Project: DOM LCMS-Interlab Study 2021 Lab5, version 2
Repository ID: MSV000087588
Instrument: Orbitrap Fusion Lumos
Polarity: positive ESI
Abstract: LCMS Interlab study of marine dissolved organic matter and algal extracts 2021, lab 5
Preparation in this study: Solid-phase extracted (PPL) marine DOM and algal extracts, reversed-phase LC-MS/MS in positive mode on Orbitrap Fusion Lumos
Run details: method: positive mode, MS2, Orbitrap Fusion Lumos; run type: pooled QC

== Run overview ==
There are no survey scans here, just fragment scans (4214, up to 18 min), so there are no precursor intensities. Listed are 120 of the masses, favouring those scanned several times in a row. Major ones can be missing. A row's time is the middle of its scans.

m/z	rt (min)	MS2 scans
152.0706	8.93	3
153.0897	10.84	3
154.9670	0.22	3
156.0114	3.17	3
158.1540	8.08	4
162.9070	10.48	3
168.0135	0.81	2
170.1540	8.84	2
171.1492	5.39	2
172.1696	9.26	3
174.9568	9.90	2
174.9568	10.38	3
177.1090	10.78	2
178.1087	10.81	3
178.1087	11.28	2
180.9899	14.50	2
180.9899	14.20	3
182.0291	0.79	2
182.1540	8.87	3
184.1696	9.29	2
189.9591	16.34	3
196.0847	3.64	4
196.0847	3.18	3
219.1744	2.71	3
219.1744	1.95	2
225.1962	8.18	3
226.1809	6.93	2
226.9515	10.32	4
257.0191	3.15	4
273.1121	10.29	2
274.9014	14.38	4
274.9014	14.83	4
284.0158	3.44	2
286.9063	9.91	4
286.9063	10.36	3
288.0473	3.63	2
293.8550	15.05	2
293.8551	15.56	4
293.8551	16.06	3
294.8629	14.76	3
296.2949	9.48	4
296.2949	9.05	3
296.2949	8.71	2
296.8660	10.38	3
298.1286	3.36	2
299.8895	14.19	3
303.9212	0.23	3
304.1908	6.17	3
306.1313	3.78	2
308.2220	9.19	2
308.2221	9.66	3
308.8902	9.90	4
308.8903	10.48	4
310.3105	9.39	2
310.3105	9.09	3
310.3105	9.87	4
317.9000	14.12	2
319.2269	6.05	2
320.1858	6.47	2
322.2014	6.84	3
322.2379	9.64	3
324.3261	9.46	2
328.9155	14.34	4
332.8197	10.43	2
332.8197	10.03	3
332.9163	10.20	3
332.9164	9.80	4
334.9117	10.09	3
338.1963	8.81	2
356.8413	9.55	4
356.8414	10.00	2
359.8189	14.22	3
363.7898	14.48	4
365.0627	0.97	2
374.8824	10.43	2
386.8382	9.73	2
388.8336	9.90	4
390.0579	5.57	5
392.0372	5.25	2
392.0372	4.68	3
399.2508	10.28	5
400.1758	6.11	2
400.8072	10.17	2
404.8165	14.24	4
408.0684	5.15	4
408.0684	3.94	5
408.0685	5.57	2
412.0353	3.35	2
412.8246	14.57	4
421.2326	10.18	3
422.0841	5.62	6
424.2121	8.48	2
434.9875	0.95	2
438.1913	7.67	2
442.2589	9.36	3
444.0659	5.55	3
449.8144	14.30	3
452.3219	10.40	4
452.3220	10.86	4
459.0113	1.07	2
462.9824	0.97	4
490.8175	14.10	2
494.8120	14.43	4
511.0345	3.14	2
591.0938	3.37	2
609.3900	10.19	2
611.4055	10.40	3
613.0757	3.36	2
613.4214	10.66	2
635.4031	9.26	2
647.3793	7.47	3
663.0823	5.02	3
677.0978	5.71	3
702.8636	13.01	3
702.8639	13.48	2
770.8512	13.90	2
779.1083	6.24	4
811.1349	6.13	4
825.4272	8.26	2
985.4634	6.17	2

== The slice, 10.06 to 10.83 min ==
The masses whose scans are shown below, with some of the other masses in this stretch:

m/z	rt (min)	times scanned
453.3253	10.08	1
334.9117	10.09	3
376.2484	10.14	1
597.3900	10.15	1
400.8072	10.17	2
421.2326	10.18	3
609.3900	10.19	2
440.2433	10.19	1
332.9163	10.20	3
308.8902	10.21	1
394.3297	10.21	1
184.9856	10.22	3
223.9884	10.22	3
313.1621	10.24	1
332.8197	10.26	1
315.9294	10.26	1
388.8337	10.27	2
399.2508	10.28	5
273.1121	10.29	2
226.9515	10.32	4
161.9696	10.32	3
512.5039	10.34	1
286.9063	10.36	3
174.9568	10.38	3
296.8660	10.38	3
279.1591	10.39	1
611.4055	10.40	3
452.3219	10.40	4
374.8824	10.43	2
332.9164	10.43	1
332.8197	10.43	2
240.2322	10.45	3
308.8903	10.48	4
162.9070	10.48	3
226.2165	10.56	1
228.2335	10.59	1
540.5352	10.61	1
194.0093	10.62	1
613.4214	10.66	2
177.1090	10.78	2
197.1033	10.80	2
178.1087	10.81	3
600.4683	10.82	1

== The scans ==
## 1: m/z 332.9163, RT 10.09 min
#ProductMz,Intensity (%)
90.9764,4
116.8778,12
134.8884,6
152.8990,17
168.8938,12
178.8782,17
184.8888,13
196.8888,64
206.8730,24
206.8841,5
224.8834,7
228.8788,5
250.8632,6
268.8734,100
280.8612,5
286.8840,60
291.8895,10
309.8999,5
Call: Likely inorganic or metal-containing ion.

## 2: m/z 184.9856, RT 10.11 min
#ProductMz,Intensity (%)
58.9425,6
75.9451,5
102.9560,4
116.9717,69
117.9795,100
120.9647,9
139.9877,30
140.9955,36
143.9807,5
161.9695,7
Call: Likely inorganic or metal-containing ion.

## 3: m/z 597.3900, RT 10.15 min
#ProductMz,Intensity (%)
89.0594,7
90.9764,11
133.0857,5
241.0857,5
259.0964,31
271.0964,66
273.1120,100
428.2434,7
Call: C35H53N2O6+; most likely C35H52N2O6 as [M+H]+. No structure assigned.
Ranked candidates for C35H52N2O6 [M+H]+: 23% COc1cc(CNC(=O)CCCCC=CC(C)C)cc(-c2cc(CNC(=O)CCCCCC(C)C)cc(OC)c2O)c1O (in silico); 77% none of these
Annotated peaks: 241.0857 C15H13O3+; 259.0964 C15H15O4+; 271.0964 C16H15O4+; 273.1120 C16H17O4+; 428.2434 C25H34NO5+

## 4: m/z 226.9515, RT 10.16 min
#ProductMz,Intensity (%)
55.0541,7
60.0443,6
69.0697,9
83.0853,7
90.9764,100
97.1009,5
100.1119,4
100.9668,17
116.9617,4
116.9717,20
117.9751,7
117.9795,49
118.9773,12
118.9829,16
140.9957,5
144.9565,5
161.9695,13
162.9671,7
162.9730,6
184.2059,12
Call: Likely salt cluster ion.

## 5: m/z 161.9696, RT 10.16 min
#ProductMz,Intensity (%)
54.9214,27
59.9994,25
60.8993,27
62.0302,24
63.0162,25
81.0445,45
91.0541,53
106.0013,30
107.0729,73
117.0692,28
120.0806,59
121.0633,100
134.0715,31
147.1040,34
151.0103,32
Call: No confident formula. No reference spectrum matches.

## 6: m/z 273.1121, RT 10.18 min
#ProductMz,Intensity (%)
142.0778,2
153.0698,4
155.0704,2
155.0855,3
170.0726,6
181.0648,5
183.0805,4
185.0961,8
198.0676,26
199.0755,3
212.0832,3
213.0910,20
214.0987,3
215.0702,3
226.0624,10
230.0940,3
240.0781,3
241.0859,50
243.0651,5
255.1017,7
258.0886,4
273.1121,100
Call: Ion formula C16H17O4+; adduct and structure open. Likely class: Phenanthrenes and derivatives.
Annotated peaks: 153.0698 C12H9+; 155.0704 C8H11O3+; 155.0855 C12H11+; 170.0726 C12H10O+•; 181.0648 C13H9O+ (C3H8O3 lost); 183.0805 C13H11O+ (C3H6O3 lost); 185.0961 C13H13O+ (C3H4O3 lost); 198.0676 C13H10O2+•; 199.0755 C13H11O2+ (C3H6O2 lost); 213.0910 C14H13O2+ (C2H4O2 lost); 215.0702 C13H11O3+ (C3H6O lost); 226.0624 C14H10O3+•; 241.0859 C15H13O3+ (CH4O lost); 243.0651 C14H11O4+ (C2H6 lost); 255.1017 C16H15O3+ (H2O lost); 273.1121 C16H17O4+ (precursor)

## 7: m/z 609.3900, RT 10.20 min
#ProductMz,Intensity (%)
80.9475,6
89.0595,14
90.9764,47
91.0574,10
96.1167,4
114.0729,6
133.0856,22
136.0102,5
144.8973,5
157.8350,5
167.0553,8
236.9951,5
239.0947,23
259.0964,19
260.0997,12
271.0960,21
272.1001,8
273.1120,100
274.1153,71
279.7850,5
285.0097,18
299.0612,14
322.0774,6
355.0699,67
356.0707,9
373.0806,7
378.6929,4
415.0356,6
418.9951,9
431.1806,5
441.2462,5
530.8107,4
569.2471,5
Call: Ion formula probably C36H53N2O6+.
Annotated peaks: 167.0553 C5H11O6+; 259.0964 C15H15O4+; 260.0997 C10H16N2O6+•; 271.0960 C16H15O4+; 273.1120 C16H17O4+; 274.1153 C11H18N2O6+•

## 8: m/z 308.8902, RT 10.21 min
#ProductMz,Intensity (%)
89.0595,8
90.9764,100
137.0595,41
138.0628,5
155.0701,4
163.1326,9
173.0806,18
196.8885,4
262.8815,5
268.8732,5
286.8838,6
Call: Small ions: 89.0595 C4H9O2+. No confident formula. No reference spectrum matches.

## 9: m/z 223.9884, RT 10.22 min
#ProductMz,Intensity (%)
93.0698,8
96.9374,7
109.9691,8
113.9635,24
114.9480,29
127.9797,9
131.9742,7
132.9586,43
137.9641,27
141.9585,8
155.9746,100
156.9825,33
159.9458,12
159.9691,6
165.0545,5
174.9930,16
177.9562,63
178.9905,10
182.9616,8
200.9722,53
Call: Likely inorganic or metal-containing ion.

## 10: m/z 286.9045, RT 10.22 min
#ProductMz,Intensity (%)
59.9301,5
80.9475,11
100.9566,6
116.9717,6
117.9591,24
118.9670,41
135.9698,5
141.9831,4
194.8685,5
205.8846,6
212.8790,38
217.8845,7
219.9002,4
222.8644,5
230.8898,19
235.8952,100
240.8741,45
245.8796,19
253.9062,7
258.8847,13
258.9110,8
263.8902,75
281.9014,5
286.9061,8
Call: Likely inorganic or metal-containing ion.

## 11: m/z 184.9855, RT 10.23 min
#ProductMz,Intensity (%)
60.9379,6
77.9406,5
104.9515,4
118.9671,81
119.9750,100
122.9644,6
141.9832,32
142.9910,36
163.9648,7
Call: Likely inorganic or metal-containing ion.

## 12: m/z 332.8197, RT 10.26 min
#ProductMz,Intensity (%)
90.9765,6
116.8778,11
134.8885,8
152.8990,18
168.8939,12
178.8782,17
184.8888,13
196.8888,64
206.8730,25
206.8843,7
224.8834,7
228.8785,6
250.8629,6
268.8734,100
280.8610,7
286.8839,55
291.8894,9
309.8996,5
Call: Likely inorganic or metal-containing ion.

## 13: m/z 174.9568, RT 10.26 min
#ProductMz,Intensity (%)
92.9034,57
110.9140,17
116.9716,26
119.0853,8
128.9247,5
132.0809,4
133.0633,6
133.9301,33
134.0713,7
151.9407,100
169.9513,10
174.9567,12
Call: Likely inorganic or metal-containing ion.

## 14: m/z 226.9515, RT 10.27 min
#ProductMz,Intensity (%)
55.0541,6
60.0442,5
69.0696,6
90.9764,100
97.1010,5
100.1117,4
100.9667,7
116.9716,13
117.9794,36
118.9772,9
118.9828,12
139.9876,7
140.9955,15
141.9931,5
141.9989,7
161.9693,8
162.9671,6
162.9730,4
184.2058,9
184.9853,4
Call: Likely salt cluster ion.

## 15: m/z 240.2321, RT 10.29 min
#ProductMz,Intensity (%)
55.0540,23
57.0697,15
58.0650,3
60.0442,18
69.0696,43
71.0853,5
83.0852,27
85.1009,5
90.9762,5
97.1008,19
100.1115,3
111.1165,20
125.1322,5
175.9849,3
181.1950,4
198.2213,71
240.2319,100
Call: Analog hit: N-(10-hydroxy-10-methylundecyl)acetamide | CC(=O)NCCCCCCCCCC(C)(C)O | [M+H-H2O]+ | delta +14.0157 | +CH2. That gives C15H30NO+. Most simply one more CH2 (methylated form or homolog), position undetermined. The formula is firmer than the structure.
Annotated peaks: 55.0540 C4H7+; 57.0697 C4H9+; 60.0442 C2H6NO+; 69.0696 C5H9+; 71.0853 C5H11+; 83.0852 C6H11+; 85.1009 C6H13+; 97.1008 C7H13+; 100.1115 C6H14N+; 111.1165 C8H15+; 125.1322 C9H17+; 198.2213 C13H28N+ (C2H2O lost); 240.2319 C15H30NO+ (precursor)

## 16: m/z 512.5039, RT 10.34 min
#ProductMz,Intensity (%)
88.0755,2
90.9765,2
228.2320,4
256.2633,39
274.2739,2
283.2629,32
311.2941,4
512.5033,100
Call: Ion formula C32H66NO3+; adduct and structure open.
Annotated peaks: 88.0755 C4H10NO+; 228.2320 C14H30NO+; 256.2633 C16H34NO+; 274.2739 C16H36NO2+; 283.2629 C18H35O2+; 311.2941 C20H39O2+; 512.5033 C32H66NO3+ (precursor)

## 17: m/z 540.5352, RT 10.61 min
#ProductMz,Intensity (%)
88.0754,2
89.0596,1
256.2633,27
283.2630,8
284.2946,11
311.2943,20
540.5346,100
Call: Ion formula C34H70NO3+; adduct and structure open.
Annotated peaks: 88.0754 C4H10NO+; 256.2633 C16H34NO+; 283.2630 C18H35O2+; 284.2946 C18H38NO+; 311.2943 C20H39O2+; 540.5346 C34H70NO3+ (precursor)

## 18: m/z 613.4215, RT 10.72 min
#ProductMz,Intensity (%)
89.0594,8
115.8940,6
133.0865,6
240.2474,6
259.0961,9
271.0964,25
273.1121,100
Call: Ion formula C36H57N2O6+; adduct and structure open. Likely class: Benzene and substituted derivatives.
Annotated peaks: 259.0961 C15H15O4+; 271.0964 C16H15O4+; 273.1121 C16H17O4+

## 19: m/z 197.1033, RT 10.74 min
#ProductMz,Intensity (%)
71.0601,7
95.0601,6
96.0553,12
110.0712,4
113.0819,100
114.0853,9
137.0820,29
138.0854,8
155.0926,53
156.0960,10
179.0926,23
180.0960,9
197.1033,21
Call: C8H13N4O2+; most likely C8H12N4O2 as [M+H]+. No structure assigned.
Annotated peaks: 71.0601 C3H7N2+; 95.0601 C5H7N2+; 96.0553 C4H6N3+; 110.0712 C5H8N3+ (C3H5NO2 lost); 113.0819 C4H9N4+ (C4H4O2 lost); 137.0820 C6H9N4+ (C2H4O2 lost); 155.0926 C6H11N4O+ (C2H2O lost); 179.0926 C8H11N4O+ (H2O lost); 197.1033 C8H13N4O2+ (precursor)

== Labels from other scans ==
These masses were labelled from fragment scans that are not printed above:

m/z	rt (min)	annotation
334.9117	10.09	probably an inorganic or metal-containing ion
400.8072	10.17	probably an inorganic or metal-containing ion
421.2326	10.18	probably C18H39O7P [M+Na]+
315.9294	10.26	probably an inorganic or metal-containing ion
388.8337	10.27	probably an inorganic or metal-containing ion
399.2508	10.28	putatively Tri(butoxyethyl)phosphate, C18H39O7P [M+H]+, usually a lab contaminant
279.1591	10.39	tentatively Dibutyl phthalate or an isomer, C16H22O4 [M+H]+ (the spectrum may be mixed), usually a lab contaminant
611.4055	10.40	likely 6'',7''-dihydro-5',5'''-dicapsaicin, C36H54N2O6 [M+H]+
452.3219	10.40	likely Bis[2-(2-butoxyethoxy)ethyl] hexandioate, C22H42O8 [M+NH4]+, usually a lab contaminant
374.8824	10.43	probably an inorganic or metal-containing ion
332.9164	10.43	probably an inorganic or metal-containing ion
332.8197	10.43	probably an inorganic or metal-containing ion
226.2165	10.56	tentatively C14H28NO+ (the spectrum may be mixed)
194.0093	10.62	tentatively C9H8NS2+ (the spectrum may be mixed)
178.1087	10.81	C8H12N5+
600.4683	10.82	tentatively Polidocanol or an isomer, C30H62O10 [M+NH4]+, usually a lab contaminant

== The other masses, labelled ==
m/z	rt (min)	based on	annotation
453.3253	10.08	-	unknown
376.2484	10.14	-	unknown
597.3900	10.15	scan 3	probably C35H52N2O6 [M+H]+
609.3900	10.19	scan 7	tentatively C36H53N2O6+
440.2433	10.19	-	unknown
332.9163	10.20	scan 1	probably an inorganic or metal-containing ion
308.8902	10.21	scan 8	unknown
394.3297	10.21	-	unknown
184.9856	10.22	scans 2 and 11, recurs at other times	probably an inorganic or metal-containing ion (perhaps background, or a peak's tail)
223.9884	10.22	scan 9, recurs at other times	probably an inorganic or metal-containing ion (perhaps background, or a peak's tail)
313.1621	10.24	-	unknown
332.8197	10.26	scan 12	probably an inorganic or metal-containing ion
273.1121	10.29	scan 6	C16H17O4+
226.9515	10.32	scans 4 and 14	probably a salt cluster ion
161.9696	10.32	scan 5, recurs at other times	unknown (perhaps background, or a peak's tail)
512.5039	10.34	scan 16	C32H66NO3+
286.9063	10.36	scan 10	probably an inorganic or metal-containing ion
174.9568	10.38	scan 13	probably an inorganic or metal-containing ion
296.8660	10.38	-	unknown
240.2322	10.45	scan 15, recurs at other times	C15H30NO+ (perhaps background, or a peak's tail)
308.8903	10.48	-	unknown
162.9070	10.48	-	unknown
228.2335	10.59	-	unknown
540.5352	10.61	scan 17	C34H70NO3+
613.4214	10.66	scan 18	C36H57N2O6+
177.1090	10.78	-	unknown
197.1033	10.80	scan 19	probably C8H12N4O2 [M+H]+